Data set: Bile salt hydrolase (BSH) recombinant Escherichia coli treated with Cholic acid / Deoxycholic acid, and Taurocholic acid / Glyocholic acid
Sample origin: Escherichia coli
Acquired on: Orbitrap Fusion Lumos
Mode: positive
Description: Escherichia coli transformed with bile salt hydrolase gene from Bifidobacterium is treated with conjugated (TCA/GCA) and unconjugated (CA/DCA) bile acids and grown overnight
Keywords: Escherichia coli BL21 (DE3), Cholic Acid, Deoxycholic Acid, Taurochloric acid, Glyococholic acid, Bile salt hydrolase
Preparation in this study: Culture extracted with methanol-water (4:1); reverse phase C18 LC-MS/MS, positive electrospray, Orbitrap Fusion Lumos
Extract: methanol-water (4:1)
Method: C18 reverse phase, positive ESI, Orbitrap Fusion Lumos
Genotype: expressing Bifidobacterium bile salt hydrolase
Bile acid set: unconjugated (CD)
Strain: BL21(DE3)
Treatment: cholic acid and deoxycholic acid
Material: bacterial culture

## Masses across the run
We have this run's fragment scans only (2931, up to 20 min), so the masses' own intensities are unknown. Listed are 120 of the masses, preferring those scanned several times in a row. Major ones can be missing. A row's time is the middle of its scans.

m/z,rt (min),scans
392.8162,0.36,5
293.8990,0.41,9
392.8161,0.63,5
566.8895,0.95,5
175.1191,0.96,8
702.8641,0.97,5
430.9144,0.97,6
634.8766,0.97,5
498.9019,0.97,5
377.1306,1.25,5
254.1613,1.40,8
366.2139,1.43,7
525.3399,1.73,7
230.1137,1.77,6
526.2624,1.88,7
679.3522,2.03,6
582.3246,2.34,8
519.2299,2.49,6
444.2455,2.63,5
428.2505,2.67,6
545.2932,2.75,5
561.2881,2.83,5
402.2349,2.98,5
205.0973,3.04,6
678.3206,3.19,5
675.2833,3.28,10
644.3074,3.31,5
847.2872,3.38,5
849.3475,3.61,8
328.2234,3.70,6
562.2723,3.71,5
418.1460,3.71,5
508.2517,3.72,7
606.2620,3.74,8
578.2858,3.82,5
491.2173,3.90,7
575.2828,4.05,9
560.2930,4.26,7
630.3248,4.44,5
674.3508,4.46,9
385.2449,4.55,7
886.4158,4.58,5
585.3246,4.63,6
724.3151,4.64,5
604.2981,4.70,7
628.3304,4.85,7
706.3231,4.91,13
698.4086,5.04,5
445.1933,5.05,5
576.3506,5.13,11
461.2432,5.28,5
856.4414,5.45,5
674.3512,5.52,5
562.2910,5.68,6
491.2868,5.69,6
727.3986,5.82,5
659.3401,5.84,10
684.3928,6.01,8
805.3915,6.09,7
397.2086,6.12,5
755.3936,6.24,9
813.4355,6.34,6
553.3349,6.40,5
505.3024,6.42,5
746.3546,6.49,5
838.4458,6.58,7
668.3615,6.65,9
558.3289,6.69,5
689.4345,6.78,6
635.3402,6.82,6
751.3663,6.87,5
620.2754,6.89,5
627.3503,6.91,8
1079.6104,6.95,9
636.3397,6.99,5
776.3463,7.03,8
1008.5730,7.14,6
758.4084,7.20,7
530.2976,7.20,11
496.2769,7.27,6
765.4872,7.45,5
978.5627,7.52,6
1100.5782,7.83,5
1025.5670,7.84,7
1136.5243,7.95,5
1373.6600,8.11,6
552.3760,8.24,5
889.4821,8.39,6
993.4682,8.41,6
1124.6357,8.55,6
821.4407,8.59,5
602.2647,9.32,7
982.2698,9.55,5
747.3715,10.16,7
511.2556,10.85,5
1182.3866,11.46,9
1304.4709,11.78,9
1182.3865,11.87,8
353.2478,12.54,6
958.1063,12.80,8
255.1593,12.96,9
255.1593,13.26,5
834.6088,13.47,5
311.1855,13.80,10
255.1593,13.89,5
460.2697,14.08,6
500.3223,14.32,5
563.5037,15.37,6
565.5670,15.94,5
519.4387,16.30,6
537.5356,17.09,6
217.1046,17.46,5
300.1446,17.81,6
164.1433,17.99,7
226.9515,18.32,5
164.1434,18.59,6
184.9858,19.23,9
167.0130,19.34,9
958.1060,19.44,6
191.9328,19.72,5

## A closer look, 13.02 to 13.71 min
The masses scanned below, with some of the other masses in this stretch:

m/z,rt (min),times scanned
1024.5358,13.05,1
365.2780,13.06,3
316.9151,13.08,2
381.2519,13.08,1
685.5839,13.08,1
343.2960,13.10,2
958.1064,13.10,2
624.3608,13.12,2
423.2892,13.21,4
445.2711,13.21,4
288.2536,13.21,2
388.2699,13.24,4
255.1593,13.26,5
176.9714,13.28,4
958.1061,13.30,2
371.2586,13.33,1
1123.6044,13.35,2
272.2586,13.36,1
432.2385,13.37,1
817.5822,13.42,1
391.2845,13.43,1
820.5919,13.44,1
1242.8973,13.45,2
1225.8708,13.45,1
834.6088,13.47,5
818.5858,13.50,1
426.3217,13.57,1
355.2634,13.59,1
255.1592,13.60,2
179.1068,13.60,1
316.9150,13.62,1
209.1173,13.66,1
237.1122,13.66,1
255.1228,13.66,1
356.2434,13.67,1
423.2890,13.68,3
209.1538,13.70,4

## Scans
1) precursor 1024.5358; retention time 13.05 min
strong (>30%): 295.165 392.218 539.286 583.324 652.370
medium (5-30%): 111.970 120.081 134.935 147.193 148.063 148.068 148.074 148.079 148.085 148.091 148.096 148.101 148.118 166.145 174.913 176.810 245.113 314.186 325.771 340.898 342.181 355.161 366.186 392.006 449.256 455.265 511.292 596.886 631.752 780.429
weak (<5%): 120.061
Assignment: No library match. No formula scored well. By mass alone: 120.081 C8H10N+.

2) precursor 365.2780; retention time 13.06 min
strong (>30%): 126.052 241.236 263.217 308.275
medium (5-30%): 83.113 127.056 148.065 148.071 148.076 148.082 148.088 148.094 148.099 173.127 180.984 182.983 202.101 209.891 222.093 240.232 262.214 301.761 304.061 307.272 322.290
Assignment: The ion is C19H38N2NaO3+. A better scan would help confirm this.

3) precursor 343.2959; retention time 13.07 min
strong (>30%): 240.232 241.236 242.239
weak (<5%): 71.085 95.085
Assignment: The ion is C19H39N2O3+. Much of the strong signal is not assigned to this ion.

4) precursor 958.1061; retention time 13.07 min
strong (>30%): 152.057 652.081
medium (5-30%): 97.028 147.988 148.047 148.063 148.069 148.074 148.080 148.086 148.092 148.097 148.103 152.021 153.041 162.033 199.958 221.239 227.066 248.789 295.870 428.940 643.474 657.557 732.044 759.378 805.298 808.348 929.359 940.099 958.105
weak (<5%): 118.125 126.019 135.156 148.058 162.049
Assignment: Tentative composition C28H35N9O23P3+.
Peaks:
97.028 C5H5O2+
126.019 C5H4NO3+
147.988 C3H2NO6+
152.057 C5H6N5O+
153.041 C5H5N4O2+
958.105 C28H35N9O23P3+ (precursor)

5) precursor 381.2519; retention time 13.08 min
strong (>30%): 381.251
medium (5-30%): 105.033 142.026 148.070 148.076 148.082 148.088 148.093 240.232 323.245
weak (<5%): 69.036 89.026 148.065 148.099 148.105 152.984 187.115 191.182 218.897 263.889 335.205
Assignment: Tentative composition C22H34N2NaO2+. A better scan would help confirm this.
Possible structures for C22H34N2O2 [M+Na]+ (probability):
Ipenoxazone, CC(C)CC1C(c2ccccc2)OC(=O)N1CCCN1CCCCCC1 0.22
something else 0.78
Peaks:
105.033 C7H5O+
142.026 C7H5NNaO+
240.232 C15H30NO+
323.245 C20H32N2Na+ loss of C2H2O2
381.251 C22H34N2NaO2+ (precursor)

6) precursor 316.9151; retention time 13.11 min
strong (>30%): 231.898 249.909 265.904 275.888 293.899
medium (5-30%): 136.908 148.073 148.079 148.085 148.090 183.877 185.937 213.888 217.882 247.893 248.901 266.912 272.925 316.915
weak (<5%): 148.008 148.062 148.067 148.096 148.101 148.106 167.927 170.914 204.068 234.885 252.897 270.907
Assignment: Likely inorganic or metal-containing ion.

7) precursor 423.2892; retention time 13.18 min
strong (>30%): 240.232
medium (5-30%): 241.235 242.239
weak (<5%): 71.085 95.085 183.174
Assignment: [M+H]+ of C20H42N2O5S; probably CCCCCCCCCCCC(=O)NCCC[N+](C)(C)CC(O)CS(=O)(=O)[O-] or a near isomer.
Peaks:
240.232 C15H30NO+

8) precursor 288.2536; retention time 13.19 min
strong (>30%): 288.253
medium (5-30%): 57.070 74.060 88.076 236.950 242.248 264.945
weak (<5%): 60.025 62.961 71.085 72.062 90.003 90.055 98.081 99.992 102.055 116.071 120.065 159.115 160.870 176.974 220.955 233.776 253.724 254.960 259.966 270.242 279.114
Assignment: [M+H]+ of C16H33NO3; probably CCCCCCCCCCCCCNC(CO)C(=O)O or a near isomer.
Peaks:
57.070 C4H9+
71.085 C5H11+
74.060 C3H8NO+
88.076 C4H10NO+
102.055 C4H8NO2+
116.071 C5H10NO2+
120.065 C4H10NO3+
242.248 C15H32NO+ loss of CH2O2
270.242 C16H32NO2+ loss of H2O
288.253 C16H34NO3+ (precursor)

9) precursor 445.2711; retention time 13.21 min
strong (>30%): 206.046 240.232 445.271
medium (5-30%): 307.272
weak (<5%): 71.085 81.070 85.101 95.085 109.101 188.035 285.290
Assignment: Elutes with scan 7, and the two masses fit one molecule, C20H42N2O5S, as [M+H]+ there and [M+Na]+ here. [M+Na]+ of C20H42N2O5S; probably CCCCCCCCCCCC(=O)NCCC[N+](C)(C)CC(O)CS(=O)(=O)[O-] or a near isomer. Likely class: Fatty Acyls.
Peaks:
109.101 C8H13+
206.046 C5H13NNaO4S+
240.232 C15H30NO+
307.272 C17H36N2NaO+
445.271 C20H42N2NaO5S+ (precursor)

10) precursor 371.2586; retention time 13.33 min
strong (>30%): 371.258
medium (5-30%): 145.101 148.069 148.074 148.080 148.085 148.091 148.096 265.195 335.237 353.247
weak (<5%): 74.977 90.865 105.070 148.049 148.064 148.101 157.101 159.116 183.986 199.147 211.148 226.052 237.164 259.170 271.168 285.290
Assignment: The ion is C24H35O3+. A better scan would help confirm this.
Peaks:
105.070 C8H9+
145.101 C11H13+
157.101 C12H13+
159.116 C12H15+
199.147 C15H19+
211.148 C16H19+
237.164 C18H21+
259.170 C17H23O2+
265.195 C20H25+
335.237 C24H31O+ loss of 2 H2O
353.247 C24H33O2+ loss of H2O
371.258 C24H35O3+ (precursor)

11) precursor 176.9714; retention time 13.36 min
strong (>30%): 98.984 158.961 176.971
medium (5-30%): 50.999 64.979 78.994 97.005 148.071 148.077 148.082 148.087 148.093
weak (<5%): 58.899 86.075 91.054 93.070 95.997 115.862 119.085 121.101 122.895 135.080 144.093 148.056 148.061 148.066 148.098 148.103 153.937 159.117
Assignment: [M+H]+ of CH6O6P2; best candidate, uncertain: Medronic acid, O=P(O)(O)CP(=O)(O)O. Likely class: Organic phosphonic acids and derivatives.
Possible structures for CH6O6P2 [M+H]+ (probability):
Medronic acid, O=P(O)(O)CP(=O)(O)O 0.61
something else 0.39
Peaks:
97.005 CH6O3P+ loss of HPO3
158.961 CH5O5P2+ loss of H2O
176.971 CH7O6P2+ (precursor)

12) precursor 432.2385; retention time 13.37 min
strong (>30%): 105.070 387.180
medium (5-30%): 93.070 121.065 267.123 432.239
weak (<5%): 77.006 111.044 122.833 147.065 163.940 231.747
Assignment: Tentative composition C24H34NO6+.
Peaks:
93.070 C7H9+
105.070 C8H9+
111.044 C6H7O2+
121.065 C8H9O+
147.065 C6H11O4+
267.123 C14H19O5+
387.180 C22H27O6+ loss of C2H7N
432.239 C24H34NO6+ (precursor)

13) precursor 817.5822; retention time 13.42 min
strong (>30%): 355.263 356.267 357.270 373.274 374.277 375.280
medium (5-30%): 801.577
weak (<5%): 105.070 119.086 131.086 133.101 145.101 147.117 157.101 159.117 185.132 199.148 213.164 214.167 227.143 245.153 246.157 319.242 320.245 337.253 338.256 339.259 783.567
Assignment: The ion is C48H81O10+. A better scan would help confirm this. Much of the strong signal is not assigned to this ion.

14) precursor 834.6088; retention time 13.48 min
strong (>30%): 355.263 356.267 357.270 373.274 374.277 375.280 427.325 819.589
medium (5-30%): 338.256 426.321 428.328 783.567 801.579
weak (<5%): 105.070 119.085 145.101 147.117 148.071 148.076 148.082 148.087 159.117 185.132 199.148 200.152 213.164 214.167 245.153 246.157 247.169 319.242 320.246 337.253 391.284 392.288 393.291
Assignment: Tentative composition C48H84NO10+.

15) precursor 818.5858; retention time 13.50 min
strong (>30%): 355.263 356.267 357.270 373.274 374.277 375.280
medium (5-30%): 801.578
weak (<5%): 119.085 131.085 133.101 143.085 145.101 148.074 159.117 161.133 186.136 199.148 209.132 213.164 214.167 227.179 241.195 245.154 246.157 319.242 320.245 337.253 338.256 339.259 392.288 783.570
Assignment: Tentative composition C48H81O10+. What was isolated is the M+1 isotope of that ion.

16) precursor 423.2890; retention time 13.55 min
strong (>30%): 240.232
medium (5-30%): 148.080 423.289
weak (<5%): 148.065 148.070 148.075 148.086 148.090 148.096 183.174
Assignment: [M+H]+ of C20H42N2O5S; probably CCCCCCCCCCCC(=O)NCCC[N+](C)(C)CC(O)CS(=O)(=O)[O-] or a near isomer.
Peaks:
240.232 C15H30NO+
423.289 C20H43N2O5S+ (precursor)

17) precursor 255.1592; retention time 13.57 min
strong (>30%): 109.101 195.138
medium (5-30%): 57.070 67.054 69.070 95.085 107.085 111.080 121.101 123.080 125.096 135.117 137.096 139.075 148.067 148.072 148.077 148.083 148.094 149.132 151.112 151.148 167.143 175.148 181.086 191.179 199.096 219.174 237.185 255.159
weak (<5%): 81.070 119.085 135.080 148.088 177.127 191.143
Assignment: Likely formula C14H22O4 ([M+H]+, ion C14H23O4+).
Peaks:
57.070 C4H9+
67.054 C5H7+
69.070 C5H9+
81.070 C6H9+
95.085 C7H11+
107.085 C8H11+
109.101 C8H13+
111.080 C7H11O+
119.085 C9H11+
121.101 C9H13+
123.080 C8H11O+
125.096 C8H13O+
135.080 C9H11O+
135.117 C10H15+
137.096 C9H13O+
139.075 C8H11O2+
149.132 C11H17+
151.112 C10H15O+
151.148 C11H19+
167.143 C11H19O+ loss of C3H4O3
175.148 C13H19+ loss of CH4O4
177.127 C12H17O+ loss of C2H6O3
181.086 C10H13O3+ loss of C4H10O
191.143 C13H19O+ loss of CH2O2 + H2O
195.138 C12H19O2+ loss of C2H4O2
199.096 C10H15O4+ loss of C4H8
255.159 C14H23O4+ (precursor)

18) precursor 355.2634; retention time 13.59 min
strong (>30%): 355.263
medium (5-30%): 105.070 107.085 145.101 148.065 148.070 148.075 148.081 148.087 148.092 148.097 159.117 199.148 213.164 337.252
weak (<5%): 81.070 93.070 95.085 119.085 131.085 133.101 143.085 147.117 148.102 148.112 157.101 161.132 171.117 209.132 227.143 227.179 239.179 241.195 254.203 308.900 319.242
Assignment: Tentative composition C24H35O2+.
Peaks:
81.070 C6H9+
93.070 C7H9+
95.085 C7H11+
105.070 C8H9+
107.085 C8H11+
119.085 C9H11+
131.085 C10H11+
133.101 C10H13+
143.085 C11H11+
145.101 C11H13+
147.117 C11H15+
157.101 C12H13+
159.117 C12H15+
161.132 C12H17+
171.117 C13H15+
199.148 C15H19+
209.132 C16H17+
213.164 C16H21+
227.143 C16H19O+
227.179 C17H23+
239.179 C18H23+
241.195 C18H25+
254.203 C19H26+•
319.242 C24H31+ loss of 2 H2O
337.252 C24H33O+ loss of H2O
355.263 C24H35O2+ (precursor)

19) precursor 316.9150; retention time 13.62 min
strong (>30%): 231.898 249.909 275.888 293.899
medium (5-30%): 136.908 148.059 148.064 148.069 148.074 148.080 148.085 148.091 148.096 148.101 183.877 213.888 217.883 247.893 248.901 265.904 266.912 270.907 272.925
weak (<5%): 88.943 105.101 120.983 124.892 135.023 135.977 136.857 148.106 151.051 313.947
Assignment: Likely inorganic or metal-containing ion.

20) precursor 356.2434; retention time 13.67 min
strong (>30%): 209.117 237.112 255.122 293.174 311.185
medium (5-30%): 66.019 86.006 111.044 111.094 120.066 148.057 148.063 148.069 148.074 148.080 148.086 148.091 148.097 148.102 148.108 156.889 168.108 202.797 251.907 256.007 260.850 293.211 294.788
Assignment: Tentative composition C19H34NO5+. This spectrum alone may not be enough to confirm it.
Peaks:
111.044 C6H7O2+
120.066 C4H10NO3+
209.117 C12H17O3+
255.122 C13H19O5+
293.174 C17H25O4+
293.211 C18H29O3+ loss of CH5NO2
311.185 C17H27O5+ loss of C2H7N

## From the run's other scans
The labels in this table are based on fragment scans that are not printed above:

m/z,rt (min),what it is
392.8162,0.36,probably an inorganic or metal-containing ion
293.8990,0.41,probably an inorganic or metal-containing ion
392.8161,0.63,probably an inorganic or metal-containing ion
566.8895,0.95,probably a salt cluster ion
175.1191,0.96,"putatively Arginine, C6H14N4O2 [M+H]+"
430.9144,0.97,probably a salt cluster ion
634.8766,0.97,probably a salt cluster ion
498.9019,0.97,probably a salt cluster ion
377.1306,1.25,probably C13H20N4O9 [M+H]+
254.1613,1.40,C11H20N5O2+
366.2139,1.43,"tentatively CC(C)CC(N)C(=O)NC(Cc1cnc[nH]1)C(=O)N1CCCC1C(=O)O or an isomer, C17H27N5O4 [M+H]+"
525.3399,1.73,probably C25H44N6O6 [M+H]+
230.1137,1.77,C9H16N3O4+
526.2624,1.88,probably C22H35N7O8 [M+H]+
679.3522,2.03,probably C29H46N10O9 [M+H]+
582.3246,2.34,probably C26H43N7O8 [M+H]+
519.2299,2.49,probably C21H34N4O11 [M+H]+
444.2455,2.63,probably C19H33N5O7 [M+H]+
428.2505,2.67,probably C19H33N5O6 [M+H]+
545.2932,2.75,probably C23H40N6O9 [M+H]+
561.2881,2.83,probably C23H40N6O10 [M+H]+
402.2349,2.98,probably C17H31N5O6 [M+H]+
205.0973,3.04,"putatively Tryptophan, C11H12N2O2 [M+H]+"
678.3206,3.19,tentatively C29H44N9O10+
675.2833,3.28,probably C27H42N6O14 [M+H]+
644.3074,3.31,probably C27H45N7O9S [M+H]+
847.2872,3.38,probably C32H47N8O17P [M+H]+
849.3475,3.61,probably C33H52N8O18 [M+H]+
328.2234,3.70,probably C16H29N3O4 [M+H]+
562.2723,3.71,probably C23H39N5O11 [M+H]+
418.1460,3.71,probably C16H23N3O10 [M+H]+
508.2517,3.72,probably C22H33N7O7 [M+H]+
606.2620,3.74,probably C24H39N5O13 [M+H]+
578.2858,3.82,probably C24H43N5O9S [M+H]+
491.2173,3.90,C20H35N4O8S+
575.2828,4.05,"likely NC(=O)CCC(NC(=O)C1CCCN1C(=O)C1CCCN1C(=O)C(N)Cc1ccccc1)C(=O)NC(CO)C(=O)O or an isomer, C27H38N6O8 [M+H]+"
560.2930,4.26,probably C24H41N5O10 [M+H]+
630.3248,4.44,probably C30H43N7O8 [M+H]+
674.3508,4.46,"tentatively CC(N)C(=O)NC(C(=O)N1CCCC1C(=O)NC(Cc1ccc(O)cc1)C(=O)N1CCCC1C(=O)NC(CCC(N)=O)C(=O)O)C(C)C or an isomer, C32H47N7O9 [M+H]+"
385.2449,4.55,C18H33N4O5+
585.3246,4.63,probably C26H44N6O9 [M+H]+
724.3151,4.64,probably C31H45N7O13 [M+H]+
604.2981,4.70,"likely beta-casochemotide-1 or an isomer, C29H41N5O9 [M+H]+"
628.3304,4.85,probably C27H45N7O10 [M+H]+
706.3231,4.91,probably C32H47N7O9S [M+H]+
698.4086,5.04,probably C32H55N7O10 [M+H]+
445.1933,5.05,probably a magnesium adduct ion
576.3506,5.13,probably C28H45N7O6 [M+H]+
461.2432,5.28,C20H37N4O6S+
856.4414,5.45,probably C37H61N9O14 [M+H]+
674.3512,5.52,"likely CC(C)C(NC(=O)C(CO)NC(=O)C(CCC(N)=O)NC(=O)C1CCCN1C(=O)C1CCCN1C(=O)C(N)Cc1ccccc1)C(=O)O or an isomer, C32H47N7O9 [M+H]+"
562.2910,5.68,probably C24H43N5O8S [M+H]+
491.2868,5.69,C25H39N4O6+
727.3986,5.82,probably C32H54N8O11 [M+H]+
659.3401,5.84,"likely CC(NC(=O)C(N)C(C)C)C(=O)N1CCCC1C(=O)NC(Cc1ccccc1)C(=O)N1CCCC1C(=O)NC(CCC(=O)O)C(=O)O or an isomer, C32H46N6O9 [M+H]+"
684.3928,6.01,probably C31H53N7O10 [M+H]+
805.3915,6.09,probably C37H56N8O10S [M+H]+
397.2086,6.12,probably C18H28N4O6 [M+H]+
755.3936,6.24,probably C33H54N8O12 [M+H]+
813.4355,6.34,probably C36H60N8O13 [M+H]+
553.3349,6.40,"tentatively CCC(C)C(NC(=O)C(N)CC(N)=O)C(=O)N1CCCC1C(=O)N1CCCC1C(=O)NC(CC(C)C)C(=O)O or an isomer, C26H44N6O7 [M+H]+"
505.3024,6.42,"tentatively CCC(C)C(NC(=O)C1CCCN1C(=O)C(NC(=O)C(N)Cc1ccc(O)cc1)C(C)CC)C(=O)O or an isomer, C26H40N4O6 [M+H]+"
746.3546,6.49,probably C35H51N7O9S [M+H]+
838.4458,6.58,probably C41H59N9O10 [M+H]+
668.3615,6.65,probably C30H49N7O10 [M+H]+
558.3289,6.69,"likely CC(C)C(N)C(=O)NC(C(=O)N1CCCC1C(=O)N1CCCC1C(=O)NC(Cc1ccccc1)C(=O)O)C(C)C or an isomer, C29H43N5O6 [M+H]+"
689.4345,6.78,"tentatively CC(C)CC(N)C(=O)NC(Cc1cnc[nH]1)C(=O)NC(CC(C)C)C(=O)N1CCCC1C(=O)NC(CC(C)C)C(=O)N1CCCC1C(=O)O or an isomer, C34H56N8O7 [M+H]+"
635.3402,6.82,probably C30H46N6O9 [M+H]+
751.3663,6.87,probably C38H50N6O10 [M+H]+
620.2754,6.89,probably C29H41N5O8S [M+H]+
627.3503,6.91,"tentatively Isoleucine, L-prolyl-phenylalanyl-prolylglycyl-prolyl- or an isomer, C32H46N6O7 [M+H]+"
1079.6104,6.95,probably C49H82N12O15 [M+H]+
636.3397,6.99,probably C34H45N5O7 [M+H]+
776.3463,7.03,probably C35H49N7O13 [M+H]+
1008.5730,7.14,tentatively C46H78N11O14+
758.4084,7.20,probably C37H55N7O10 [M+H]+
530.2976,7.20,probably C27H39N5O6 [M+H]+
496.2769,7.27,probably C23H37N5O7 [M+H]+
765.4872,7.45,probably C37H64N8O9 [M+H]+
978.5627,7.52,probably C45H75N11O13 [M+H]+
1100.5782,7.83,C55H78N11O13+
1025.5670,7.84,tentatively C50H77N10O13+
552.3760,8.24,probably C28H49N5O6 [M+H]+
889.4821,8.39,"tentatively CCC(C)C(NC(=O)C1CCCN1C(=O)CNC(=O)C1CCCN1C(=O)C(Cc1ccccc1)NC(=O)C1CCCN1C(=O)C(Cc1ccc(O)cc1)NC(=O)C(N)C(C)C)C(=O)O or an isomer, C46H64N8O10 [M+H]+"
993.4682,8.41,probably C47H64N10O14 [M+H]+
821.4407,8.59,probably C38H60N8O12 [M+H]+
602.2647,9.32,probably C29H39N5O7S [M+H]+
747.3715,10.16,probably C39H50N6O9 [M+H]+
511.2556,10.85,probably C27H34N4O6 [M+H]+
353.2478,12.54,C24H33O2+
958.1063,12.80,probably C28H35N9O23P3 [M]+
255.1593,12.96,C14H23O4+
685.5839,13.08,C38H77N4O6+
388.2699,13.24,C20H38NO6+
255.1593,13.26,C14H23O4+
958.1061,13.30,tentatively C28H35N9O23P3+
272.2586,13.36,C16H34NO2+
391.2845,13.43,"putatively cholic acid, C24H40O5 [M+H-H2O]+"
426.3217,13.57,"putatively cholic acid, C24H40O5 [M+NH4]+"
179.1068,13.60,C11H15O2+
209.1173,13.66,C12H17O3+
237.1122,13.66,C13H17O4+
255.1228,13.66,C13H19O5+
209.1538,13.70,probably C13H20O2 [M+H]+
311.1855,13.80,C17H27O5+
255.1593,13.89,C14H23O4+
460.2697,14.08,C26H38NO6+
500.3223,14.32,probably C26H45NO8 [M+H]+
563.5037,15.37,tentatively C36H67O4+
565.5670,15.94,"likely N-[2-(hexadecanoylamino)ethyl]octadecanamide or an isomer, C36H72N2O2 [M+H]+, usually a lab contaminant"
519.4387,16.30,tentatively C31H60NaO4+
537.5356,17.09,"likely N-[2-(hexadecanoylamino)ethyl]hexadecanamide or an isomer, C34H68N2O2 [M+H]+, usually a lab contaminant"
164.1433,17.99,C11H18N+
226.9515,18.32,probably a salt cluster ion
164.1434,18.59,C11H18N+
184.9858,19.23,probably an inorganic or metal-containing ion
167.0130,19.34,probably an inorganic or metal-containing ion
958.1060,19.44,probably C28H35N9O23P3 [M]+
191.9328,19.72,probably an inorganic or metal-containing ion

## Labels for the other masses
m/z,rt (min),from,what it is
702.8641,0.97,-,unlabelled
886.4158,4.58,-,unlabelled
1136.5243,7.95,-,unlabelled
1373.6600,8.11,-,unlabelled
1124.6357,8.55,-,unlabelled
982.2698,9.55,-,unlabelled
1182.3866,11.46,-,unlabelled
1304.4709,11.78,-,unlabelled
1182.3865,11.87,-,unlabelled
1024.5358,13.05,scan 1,unlabelled
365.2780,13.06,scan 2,probably C19H38N2NaO3+
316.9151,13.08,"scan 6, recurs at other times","probably an inorganic or metal-containing ion (perhaps background, or a peak's tail)"
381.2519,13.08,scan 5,tentatively C22H34N2NaO2+
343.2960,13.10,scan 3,probably C19H39N2O3+ (the spectrum may be mixed)
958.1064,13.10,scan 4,tentatively C28H35N9O23P3+
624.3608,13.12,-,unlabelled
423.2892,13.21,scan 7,"likely CCCCCCCCCCCC(=O)NCCC[N+](C)(C)CC(O)CS(=O)(=O)[O-] or an isomer, C20H42N2O5S [M+H]+, usually a lab contaminant"
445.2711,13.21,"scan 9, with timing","probably [M+Na]+ of the molecule that gives 423.2892 (C20H42N2O5S), usually a lab contaminant"
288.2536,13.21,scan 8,"likely CCCCCCCCCCCCCNC(CO)C(=O)O or an isomer, C16H33NO3 [M+H]+"
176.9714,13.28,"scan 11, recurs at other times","tentatively Medronic acid, CH6O6P2 [M+H]+ (perhaps background, or a peak's tail)"
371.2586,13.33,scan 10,probably C24H35O3+
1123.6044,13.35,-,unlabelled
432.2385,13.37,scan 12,tentatively C24H34NO6+
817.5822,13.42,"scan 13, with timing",probably [2M+H]+ of the molecule that gives 391.2845 (putatively cholic acid)
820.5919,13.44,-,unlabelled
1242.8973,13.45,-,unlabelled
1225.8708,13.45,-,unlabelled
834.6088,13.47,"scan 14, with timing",probably [2M+NH4]+ of the molecule that gives 391.2845 (putatively cholic acid)
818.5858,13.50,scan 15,perhaps an isotope peak of C48H81O10+
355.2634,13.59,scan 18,tentatively C24H35O2+
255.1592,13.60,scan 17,probably C14H22O4 [M+H]+
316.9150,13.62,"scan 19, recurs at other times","probably an inorganic or metal-containing ion (perhaps background, or a peak's tail)"
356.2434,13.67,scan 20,tentatively C19H34NO5+
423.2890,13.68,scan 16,"likely CCCCCCCCCCCC(=O)NCCC[N+](C)(C)CC(O)CS(=O)(=O)[O-] or an isomer, C20H42N2O5S [M+H]+, usually a lab contaminant"
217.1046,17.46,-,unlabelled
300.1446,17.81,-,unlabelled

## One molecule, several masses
- At 13.21 min, 2 masses probably come from one molecule, likely CCCCCCCCCCCC(=O)NCCC[N+](C)(C)CC(O)CS(=O)(=O)[O-] or an isomer (C20H42N2O5S), usually a lab contaminant: 423.2892 [M+H]+ and 445.2711 [M+Na]+.
- At 13.43 min, 3 masses probably come from one molecule, putatively cholic acid (C24H40O5): 391.2845 [M+H-H2O]+, 817.5822 [2M+H]+ and 834.6088 [2M+NH4]+.